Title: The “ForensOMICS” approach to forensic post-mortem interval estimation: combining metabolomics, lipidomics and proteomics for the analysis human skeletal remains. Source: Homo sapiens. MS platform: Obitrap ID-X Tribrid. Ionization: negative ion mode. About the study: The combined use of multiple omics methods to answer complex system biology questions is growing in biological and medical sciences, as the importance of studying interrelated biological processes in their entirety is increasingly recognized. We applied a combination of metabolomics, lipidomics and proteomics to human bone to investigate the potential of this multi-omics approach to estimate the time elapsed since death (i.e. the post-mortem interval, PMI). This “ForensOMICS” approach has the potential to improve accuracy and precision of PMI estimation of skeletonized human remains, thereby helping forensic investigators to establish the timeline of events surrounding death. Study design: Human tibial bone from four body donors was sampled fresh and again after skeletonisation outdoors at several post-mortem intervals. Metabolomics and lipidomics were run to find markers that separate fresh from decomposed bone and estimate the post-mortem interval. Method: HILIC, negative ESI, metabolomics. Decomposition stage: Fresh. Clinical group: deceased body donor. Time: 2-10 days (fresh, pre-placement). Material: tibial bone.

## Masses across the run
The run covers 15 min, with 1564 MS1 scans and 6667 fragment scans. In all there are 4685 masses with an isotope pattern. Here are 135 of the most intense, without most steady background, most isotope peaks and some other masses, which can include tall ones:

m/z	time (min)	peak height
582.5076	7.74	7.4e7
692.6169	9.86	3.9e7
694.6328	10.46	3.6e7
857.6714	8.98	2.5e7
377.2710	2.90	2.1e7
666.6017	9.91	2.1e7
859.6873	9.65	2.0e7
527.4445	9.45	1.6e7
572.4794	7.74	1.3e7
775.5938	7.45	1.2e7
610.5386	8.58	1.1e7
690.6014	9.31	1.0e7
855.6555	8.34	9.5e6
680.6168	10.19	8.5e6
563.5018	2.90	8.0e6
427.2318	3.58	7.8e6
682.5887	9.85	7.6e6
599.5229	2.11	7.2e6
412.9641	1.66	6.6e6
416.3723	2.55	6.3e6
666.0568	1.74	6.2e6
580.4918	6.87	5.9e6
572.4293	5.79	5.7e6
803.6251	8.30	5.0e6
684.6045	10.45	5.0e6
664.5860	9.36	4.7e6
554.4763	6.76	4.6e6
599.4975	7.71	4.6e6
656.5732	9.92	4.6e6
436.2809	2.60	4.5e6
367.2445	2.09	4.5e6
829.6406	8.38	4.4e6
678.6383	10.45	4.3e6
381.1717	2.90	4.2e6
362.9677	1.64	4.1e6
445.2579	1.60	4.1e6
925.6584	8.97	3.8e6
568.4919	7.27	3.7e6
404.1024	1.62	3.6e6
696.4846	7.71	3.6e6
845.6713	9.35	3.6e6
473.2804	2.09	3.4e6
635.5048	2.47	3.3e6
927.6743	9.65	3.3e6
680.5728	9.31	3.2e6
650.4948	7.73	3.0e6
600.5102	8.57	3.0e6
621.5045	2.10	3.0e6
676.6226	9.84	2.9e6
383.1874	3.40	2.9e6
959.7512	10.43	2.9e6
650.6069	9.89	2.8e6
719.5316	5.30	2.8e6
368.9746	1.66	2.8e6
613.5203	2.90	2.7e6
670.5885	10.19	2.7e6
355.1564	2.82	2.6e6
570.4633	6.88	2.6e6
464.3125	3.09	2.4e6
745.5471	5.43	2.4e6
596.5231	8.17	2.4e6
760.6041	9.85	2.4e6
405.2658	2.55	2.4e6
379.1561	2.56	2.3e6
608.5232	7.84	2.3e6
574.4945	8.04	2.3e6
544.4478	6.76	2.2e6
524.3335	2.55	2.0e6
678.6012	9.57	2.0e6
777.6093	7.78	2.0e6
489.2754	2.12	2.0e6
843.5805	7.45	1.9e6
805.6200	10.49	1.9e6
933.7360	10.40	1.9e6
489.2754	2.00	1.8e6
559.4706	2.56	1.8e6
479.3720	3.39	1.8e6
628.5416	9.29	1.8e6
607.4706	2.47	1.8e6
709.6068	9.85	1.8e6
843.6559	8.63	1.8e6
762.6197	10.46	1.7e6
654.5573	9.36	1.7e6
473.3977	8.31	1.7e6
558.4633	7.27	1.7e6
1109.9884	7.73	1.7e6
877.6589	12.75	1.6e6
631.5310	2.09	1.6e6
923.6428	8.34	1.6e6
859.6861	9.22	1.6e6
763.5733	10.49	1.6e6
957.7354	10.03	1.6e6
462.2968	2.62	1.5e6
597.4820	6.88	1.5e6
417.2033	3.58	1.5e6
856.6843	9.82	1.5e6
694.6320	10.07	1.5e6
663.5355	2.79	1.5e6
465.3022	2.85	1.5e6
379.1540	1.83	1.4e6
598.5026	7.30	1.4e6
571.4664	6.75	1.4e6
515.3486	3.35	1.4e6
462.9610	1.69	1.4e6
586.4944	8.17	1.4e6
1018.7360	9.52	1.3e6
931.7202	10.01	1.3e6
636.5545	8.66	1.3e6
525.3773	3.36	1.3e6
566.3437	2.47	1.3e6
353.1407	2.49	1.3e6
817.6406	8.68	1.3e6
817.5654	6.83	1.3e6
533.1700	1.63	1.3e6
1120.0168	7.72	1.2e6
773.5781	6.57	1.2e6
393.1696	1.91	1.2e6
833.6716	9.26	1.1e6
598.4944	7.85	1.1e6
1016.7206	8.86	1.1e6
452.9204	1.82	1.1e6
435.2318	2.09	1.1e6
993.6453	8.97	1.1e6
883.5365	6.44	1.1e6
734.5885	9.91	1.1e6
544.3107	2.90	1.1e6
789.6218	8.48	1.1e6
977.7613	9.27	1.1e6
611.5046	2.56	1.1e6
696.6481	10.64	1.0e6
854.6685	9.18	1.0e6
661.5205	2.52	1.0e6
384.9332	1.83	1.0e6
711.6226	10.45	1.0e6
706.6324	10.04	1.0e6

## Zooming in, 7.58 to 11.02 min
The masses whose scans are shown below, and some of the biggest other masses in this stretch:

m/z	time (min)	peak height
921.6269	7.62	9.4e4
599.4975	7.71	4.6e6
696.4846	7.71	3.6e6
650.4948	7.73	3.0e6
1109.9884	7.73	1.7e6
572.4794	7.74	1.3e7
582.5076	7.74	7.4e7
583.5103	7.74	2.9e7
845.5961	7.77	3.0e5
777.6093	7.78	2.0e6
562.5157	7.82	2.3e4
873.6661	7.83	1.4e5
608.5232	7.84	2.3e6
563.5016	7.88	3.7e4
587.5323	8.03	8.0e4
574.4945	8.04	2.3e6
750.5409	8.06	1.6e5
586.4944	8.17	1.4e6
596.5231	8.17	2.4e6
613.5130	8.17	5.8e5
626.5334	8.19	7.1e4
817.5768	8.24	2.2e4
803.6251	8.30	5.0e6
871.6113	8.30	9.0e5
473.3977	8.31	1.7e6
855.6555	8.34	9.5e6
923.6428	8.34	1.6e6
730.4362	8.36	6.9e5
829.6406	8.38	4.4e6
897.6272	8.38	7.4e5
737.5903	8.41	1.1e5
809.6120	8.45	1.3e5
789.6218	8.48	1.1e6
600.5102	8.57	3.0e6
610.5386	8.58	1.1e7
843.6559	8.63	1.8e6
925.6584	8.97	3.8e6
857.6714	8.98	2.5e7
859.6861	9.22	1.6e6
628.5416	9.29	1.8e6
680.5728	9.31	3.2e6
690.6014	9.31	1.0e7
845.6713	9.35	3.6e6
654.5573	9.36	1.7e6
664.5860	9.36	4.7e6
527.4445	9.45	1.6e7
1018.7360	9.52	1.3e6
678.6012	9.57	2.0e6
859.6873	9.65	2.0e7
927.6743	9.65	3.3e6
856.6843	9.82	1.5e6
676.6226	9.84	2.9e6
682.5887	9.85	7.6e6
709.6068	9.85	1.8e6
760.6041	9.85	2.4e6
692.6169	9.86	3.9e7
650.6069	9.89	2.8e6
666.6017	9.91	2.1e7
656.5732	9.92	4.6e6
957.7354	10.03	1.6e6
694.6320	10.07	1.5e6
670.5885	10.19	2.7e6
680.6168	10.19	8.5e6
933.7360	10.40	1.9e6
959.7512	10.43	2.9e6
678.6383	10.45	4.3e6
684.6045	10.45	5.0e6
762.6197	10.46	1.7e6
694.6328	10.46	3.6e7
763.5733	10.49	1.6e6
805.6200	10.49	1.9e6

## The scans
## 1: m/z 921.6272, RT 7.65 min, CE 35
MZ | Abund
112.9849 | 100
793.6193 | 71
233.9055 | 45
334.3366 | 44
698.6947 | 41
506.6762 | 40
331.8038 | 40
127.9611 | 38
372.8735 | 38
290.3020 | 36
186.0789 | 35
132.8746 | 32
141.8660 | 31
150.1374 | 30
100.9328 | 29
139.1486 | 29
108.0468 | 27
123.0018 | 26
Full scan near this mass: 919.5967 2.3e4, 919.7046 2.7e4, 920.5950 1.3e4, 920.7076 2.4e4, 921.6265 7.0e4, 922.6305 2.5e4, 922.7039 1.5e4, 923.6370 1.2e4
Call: Best ion formula, uncertain: C49H91N2NaO10P-. This ion alone may not settle the call.

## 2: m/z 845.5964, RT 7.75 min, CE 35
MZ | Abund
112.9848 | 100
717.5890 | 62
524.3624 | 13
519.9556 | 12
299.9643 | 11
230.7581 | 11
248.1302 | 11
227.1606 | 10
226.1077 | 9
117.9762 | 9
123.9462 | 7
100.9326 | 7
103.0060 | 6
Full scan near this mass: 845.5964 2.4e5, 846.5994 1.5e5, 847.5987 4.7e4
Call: Best ion formula, uncertain: C43H87N2NaO10P-. This ion alone may not settle the call.
Annotated peaks: 112.9848 C2H2NaO4-; 117.9762 C2NO5-; 226.1077 C11H16NO4-; 227.1606 C11H24NaO3-

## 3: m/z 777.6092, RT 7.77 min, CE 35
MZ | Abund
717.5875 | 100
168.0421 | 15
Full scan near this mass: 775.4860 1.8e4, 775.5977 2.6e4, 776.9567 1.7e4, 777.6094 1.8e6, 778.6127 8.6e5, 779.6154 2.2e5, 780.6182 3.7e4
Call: Lipid SM 36:0;O2 (C41H85N2O6P, [M+HCOO]-); chains and positions are not fixed.
Annotated peaks: 168.0421 C4H11NO4P-; 717.5875 C40H82N2O6P- (loss of C2H4O2)

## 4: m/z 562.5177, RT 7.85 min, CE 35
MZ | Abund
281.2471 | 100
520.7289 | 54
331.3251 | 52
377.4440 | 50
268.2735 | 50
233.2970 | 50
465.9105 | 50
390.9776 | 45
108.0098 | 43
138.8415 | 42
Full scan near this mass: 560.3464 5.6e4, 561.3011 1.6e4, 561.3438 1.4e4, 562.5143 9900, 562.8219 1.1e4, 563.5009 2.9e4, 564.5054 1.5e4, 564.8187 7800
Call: Composition C36H68NO3-; not identified further. This ion alone may not settle the call. Much of the strong signal is not assigned to this ion. The spectrum may be mixed.

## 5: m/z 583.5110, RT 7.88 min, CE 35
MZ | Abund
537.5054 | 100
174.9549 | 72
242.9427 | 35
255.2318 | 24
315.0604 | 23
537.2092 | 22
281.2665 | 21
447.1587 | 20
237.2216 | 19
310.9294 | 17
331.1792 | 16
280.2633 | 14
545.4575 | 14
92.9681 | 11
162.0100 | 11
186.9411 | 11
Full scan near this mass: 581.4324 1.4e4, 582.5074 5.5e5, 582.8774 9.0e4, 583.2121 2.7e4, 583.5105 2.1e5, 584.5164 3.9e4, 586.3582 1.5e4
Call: Composition C35H68NO5-; not identified further. The selected precursor is its M+1 isotope peak.

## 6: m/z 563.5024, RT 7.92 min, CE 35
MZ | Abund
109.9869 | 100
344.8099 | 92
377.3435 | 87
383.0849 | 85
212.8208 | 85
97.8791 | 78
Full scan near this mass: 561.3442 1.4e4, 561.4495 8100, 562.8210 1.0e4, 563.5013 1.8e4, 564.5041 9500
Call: Reads as inorganic or metal-containing ion.

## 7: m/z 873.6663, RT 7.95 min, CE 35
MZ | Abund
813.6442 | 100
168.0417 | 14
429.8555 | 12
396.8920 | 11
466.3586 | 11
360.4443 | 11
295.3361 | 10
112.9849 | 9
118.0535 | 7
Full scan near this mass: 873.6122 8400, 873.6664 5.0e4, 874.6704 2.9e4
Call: Probably SM 42:2;O3, C47H93N2O7P, as [M+HCOO]-.
Annotated peaks: 168.0417 C4H11NO4P-; 295.3361 C21H43-; 813.6442 C46H90N2O7P- (loss of C2H4O2)

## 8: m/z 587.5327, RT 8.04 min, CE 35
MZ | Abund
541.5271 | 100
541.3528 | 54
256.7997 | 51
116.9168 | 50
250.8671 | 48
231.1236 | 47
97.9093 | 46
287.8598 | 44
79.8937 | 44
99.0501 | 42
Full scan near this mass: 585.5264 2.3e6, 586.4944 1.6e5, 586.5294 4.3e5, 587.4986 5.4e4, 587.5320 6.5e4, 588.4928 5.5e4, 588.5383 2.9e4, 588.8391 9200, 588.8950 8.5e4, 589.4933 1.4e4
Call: Reads as inorganic or metal-containing ion.

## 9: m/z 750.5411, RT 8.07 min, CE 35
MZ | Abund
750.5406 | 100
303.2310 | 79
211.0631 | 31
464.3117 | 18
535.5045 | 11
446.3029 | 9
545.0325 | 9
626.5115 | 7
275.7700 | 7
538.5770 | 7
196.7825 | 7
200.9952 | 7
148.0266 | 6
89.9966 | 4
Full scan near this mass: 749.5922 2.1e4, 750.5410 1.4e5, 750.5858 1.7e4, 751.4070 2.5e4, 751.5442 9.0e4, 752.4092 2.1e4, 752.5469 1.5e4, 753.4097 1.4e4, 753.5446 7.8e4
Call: Likely formula C43H78NO7P ([M-H]-, ion C43H77NO7P-).
Annotated peaks: 200.9952 C7H6O5P-; 303.2310 C20H31O2-; 446.3029 C23H45NO5P-; 464.3117 C23H47NO6P-; 750.5406 precursor

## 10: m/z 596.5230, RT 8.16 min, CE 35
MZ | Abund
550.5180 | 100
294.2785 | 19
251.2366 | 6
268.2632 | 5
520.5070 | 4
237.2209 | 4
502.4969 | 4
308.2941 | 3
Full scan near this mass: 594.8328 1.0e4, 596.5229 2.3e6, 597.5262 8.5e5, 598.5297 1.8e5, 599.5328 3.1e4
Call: [M+HCOO]- of Cer 35:1;O2, C35H69NO3; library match, given at the level the spectrum supports.
Annotated peaks: 237.2209 C16H29O-; 251.2366 C17H31O-; 268.2632 C17H34NO-; 294.2785 C19H36NO-; 502.4969 C34H64NO- (loss of C2H6O4); 550.5180 C35H68NO3- (loss of CH2O2)

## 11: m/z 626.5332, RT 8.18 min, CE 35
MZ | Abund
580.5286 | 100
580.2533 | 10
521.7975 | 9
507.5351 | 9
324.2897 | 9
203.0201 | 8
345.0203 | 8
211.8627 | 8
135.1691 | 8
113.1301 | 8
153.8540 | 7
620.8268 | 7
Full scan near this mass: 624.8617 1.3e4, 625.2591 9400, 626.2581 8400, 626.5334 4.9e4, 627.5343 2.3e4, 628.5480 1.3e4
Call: Best ion formula, uncertain: C37H72NO6-.
Annotated peaks: 324.2897 C20H38NO2-; 580.5286 C36H70NO4- (loss of CH2O2)

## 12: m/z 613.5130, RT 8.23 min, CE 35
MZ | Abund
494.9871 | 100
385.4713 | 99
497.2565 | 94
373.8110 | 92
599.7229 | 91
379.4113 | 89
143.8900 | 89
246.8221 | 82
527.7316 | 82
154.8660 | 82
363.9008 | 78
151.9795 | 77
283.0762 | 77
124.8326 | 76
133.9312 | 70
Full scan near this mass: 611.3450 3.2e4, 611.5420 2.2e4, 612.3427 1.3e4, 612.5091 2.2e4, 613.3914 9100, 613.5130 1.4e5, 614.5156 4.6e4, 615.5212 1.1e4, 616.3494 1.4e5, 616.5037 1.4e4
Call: Comes out with scan 10, and together they fit one molecule, C35H69NO3, as [M+HCOO]- there and [M+NO3]- here. Going by this scan only: Reads as inorganic or metal-containing ion.

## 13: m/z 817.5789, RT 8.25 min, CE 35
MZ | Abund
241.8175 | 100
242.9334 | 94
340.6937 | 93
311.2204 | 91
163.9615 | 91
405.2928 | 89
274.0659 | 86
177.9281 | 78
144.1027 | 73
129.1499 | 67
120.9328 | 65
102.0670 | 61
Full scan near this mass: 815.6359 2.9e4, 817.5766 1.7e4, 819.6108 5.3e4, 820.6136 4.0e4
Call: Best ion formula, uncertain: C46H82NaO10-. This ion alone may not settle the call. Much of the strong signal is not assigned to this ion.

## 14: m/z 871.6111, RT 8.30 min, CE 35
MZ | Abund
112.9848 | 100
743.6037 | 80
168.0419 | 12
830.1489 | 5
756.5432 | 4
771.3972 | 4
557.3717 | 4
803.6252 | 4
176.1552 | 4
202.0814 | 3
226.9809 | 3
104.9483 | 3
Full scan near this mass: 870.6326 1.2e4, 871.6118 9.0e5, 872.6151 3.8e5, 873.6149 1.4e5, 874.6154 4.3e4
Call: Composition C45H89N2NaO10P-; not identified further. This ion alone may not settle the call.
Annotated peaks: 112.9848 C2H2NaO4-

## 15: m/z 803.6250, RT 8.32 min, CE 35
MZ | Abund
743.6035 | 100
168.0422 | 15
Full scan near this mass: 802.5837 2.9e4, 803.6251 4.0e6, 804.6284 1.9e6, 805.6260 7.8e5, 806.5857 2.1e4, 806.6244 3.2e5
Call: Lipid SM 38:1;O2 (C43H87N2O6P, [M+HCOO]-); chains and positions are not fixed.
Annotated peaks: 168.0422 C4H11NO4P-; 743.6035 C42H84N2O6P- (loss of C2H4O2)

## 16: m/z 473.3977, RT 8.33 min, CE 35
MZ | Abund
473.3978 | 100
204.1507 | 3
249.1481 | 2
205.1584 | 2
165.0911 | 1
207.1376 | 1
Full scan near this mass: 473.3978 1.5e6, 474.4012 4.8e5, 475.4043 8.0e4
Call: Likely formula C31H54O3 ([M-H]-, ion C31H53O3-). Class: Benzene and substituted derivatives.
Annotated peaks: 165.0911 C10H13O2-; 205.1584 C14H21O-; 207.1376 C13H19O2-; 249.1481 C15H21O3-; 473.3978 precursor
Chance of each structure for C31H54O3 [M-H]-: hexadecyl 3,5-ditert-butyl-4-hydroxybenzoate, CCCCCCCCCCCCCCCCOC(=O)c1cc(C(C)(C)C)c(O)c(C(C)(C)C)c1 (46%); hexadecyl 3,5-dibutyl-4-hydroxybenzoate, CCCCCCCCCCCCCCCCOC(=O)c1cc(CCCC)c(O)c(CCCC)c1 (12%); hexadecyl 4-hydroxy-3,5-bis(2-methylpropyl)benzoate, CCCCCCCCCCCCCCCCOC(=O)c1cc(CC(C)C)c(O)c(CC(C)C)c1 (4%); not listed (38%)

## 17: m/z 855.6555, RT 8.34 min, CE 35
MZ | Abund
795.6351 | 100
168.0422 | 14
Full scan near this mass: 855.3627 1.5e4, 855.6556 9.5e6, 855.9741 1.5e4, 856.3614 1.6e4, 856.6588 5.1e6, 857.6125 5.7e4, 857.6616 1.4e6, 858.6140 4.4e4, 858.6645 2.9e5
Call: Lipid SM 42:3;O2 (C47H91N2O6P, [M+HCOO]-); chains and positions are not fixed.
Annotated peaks: 168.0422 C4H11NO4P-; 795.6351 C46H88N2O6P- (loss of C2H4O2)

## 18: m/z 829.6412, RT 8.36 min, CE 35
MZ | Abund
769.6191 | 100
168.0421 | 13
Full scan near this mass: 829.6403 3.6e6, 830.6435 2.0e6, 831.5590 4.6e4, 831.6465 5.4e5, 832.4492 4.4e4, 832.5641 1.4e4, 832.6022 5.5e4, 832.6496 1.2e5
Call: Lipid SM 40:2;O2 (C45H89N2O6P, [M+HCOO]-); chains and positions are not fixed.
Annotated peaks: 168.0421 C4H11NO4P-; 769.6191 C44H86N2O6P- (loss of C2H4O2)

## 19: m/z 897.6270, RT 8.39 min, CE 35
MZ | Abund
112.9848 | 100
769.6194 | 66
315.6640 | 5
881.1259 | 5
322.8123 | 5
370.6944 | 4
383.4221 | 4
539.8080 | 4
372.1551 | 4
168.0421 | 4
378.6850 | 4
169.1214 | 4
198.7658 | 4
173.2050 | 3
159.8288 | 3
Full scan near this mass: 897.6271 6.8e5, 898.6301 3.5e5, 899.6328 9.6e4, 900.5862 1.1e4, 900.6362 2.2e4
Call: Appears at about the same time as scan 18, and together they fit one molecule, C45H89N2O6P, as [M+HCOO]- there and [M+HCOO+HCOONa]- here. That would make the ion C47H91N2NaO10P-.
Annotated peaks: 112.9848 C2H2NaO4-; 383.4221 C26H55O-

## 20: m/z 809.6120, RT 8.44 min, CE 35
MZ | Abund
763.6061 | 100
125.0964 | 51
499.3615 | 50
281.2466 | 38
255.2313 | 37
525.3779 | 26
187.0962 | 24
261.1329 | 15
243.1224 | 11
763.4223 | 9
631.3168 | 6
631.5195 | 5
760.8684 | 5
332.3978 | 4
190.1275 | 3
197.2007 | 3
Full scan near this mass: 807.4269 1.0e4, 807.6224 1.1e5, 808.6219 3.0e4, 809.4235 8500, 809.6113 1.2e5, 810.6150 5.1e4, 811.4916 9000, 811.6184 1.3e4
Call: Composition C47H85O10-; not identified further. Class: Glycerolipids.
Annotated peaks: 125.0964 C8H13O-; 187.0962 C9H15O4-; 243.1224 C12H19O5-; 255.2313 C16H31O2-; 261.1329 C12H21O6-; 281.2466 C18H33O2-; 499.3615 C28H51O7-; 525.3779 C30H53O7-; 763.6061 C46H83O8- (loss of CH2O2)

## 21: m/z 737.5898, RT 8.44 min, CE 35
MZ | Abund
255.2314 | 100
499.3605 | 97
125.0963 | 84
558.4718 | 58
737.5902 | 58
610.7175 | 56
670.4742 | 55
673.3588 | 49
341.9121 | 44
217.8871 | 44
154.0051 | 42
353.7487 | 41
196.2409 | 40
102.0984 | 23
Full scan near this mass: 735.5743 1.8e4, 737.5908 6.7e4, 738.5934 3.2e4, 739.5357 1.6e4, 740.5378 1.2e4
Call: Composition C44H81O8-; not identified further. This scan alone may not settle the call. Much of the strong signal is not assigned to this ion.

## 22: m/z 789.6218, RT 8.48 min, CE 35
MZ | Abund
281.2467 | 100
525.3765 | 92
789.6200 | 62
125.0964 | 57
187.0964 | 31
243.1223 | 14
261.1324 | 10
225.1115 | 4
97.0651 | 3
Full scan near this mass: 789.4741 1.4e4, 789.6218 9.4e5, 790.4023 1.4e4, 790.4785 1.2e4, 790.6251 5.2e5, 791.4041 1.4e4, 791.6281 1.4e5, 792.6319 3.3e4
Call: Best ion formula, uncertain: C48H85O8-.
Annotated peaks: 125.0964 C8H13O-; 187.0964 C9H15O4-; 243.1223 C12H19O5-; 261.1324 C12H21O6-; 281.2467 C18H33O2-; 525.3765 C30H53O7-; 789.6200 precursor

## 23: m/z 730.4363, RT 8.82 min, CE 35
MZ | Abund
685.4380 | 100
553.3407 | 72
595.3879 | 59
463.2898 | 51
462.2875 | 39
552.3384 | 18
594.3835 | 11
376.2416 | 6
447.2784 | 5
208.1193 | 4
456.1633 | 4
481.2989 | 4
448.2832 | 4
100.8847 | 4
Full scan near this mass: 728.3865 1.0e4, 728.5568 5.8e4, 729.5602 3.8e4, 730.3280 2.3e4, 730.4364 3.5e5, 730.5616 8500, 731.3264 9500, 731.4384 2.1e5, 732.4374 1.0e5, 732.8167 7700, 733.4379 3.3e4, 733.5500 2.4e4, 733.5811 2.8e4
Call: Candidate ion formulas, none certain: C37H64NO13- 0.21.

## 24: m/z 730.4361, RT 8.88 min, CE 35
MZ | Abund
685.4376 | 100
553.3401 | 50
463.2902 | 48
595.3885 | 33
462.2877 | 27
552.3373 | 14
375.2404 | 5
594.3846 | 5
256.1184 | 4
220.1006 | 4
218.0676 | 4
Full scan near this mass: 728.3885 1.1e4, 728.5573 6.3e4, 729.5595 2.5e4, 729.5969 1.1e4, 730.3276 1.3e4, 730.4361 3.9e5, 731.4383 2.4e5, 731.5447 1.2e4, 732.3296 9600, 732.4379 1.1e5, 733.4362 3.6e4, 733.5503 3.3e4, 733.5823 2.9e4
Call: Candidate ion formulas, none certain: C37H64NO13- 0.37.

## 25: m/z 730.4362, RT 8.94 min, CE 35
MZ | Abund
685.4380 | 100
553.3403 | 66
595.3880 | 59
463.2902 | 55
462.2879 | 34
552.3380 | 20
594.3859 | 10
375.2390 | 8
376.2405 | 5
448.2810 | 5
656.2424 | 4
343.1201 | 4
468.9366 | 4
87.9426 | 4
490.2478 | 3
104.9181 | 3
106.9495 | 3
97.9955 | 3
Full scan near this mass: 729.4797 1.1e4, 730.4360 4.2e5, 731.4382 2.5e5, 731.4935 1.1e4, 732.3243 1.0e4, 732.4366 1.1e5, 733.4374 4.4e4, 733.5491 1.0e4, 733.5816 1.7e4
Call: Candidate ion formulas, none certain: C37H64NO13- 0.21.

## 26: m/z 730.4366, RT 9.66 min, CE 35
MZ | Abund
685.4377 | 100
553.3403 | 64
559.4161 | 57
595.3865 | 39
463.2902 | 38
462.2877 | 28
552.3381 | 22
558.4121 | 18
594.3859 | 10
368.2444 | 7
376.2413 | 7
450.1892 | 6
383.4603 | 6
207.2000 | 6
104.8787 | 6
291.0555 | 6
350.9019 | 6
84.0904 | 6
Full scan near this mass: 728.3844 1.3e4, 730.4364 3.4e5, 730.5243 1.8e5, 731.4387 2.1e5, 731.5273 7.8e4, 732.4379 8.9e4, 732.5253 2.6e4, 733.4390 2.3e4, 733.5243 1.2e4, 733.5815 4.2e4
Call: Candidate ion formulas, none certain: C37H64NO13- 0.33.

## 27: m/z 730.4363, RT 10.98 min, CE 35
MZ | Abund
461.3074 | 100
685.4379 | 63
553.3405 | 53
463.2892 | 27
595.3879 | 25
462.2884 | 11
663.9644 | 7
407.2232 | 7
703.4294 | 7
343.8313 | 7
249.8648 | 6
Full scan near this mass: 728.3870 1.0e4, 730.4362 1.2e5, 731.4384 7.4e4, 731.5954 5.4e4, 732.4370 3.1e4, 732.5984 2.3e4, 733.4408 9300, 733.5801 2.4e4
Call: Candidate ion formulas, none certain: C37H64NO13- 0.25.

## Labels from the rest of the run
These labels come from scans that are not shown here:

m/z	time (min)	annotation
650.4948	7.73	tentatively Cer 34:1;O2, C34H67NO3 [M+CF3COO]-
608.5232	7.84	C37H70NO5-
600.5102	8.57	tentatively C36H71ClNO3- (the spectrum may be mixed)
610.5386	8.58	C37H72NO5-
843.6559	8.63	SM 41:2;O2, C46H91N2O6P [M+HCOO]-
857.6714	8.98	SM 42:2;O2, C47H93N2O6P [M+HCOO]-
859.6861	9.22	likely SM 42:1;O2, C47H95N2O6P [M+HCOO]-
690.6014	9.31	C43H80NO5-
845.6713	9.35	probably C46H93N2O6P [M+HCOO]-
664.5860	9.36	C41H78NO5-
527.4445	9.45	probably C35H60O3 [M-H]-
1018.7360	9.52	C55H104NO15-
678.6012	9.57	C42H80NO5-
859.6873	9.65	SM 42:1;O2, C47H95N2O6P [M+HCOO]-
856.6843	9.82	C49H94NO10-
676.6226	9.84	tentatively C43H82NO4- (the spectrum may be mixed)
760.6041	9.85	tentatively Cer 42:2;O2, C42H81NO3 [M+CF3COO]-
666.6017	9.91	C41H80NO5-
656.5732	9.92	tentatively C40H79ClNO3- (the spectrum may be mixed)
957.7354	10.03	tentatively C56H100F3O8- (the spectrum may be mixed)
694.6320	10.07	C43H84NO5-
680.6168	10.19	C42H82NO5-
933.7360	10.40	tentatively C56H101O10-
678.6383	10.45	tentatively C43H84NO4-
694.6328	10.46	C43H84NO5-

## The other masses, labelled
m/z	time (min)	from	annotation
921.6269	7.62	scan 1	tentatively C49H91N2NaO10P-
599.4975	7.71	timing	probably [M+NO3]- of the molecule that gives 650.4948 (tentatively Cer 34:1;O2)
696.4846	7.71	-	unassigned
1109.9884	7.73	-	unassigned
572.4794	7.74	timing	probably [M+Cl]- of the molecule that gives 650.4948 (tentatively Cer 34:1;O2)
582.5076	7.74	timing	probably [M+HCOO]- of the molecule that gives 650.4948 (tentatively Cer 34:1;O2)
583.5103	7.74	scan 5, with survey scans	probably an isotope peak of 582.5076
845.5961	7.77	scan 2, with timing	probably [M+HCOO+HCOONa]- of the molecule that gives 777.6093 (SM 36:0;O2)
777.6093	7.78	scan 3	SM 36:0;O2, C41H85N2O6P [M+HCOO]-
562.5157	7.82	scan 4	probably C36H68NO3- (the spectrum may be mixed)
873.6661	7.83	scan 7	likely SM 42:2;O3, C47H93N2O7P [M+HCOO]-
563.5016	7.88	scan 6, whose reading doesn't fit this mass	unassigned
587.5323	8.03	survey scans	probably an isotope peak of 584.5231
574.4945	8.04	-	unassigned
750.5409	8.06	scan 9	probably C43H78NO7P [M-H]-
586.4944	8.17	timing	probably [M+Cl]- of the molecule that gives 596.5231 (putatively Cer 35:1;O2)
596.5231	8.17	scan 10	putatively Cer 35:1;O2, C35H69NO3 [M+HCOO]-
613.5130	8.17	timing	probably [M+NO3]- of the molecule that gives 596.5231 (putatively Cer 35:1;O2)
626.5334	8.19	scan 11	tentatively C37H72NO6-
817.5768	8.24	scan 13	tentatively C46H82NaO10- (the spectrum may be mixed)
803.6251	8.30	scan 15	SM 38:1;O2, C43H87N2O6P [M+HCOO]-
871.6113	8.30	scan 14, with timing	probably [M+HCOO+HCOONa]- of the molecule that gives 803.6251 (SM 38:1;O2)
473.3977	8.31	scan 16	probably C31H54O3 [M-H]-
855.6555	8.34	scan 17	SM 42:3;O2, C47H91N2O6P [M+HCOO]-
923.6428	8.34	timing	probably [M+HCOO+HCOONa]- of the molecule that gives 855.6555 (SM 42:3;O2)
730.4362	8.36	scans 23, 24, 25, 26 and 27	unassigned
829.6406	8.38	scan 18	SM 40:2;O2, C45H89N2O6P [M+HCOO]-
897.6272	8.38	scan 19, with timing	probably [M+HCOO+HCOONa]- of the molecule that gives 829.6406 (SM 40:2;O2)
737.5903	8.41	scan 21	probably C44H81O8- (the spectrum may be mixed)
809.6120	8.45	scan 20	C47H85O10-
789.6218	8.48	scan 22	tentatively C48H85O8-
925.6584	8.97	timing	probably [M+HCOO+HCOONa]- of the molecule that gives 857.6714 (SM 42:2;O2)
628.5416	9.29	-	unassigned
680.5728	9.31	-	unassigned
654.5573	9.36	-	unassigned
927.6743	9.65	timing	probably [M+HCOO+HCOONa]- of the molecule that gives 859.6873 (SM 42:1;O2)
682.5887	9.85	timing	probably [M+Cl]- of the molecule that gives 760.6041 (tentatively Cer 42:2;O2)
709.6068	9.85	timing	probably [M+NO3]- of the molecule that gives 760.6041 (tentatively Cer 42:2;O2)
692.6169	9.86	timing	probably [M+HCOO]- of the molecule that gives 760.6041 (tentatively Cer 42:2;O2)
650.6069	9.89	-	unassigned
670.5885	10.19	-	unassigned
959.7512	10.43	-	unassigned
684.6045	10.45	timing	probably [M+Cl]- of the molecule that gives 694.6328 (C42H83NO3)
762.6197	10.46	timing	probably [M+HCOO+HCOONa]- of the molecule that gives 694.6328 (C42H83NO3)
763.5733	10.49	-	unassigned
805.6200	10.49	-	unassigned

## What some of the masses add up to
- At 7.73 min, 4 masses probably come from one molecule, tentatively Cer 34:1;O2 (C34H67NO3): 650.4948 [M+CF3COO]-, 582.5076 [M+HCOO]-, 572.4794 [M+Cl]- and 599.4975 [M+NO3]-.
- At 7.78 min, 2 masses probably come from one molecule, SM 36:0;O2 (C41H85N2O6P): 777.6093 [M+HCOO]- and 845.5961 [M+HCOO+HCOONa]-.
- At 8.17 min, 3 masses probably come from one molecule, putatively Cer 35:1;O2 (C35H69NO3): 596.5231 [M+HCOO]-, 586.4944 [M+Cl]- and 613.5130 [M+NO3]-.
- At 8.30 min, 2 masses probably come from one molecule, SM 38:1;O2 (C43H87N2O6P): 803.6251 [M+HCOO]- and 871.6113 [M+HCOO+HCOONa]-.
- At 8.34 min, 2 masses probably come from one molecule, SM 42:3;O2 (C47H91N2O6P): 855.6555 [M+HCOO]- and 923.6428 [M+HCOO+HCOONa]-.
- At 8.38 min, 2 masses probably come from one molecule, SM 40:2;O2 (C45H89N2O6P): 829.6406 [M+HCOO]- and 897.6272 [M+HCOO+HCOONa]-.
- At 8.98 min, 2 masses probably come from one molecule, SM 42:2;O2 (C47H93N2O6P): 857.6714 [M+HCOO]- and 925.6584 [M+HCOO+HCOONa]-.
- At 9.65 min, 2 masses probably come from one molecule, SM 42:1;O2 (C47H95N2O6P): 859.6873 [M+HCOO]- and 927.6743 [M+HCOO+HCOONa]-.
- At 9.85 min, 4 masses probably come from one molecule, tentatively Cer 42:2;O2 (C42H81NO3): 760.6041 [M+CF3COO]-, 692.6169 [M+HCOO]-, 682.5887 [M+Cl]- and 709.6068 [M+NO3]-.
- At 10.46 min, 3 masses probably come from one molecule, C42H83NO3: 694.6328 [M+HCOO]-, 684.6045 [M+Cl]- and 762.6197 [M+HCOO+HCOONa]-.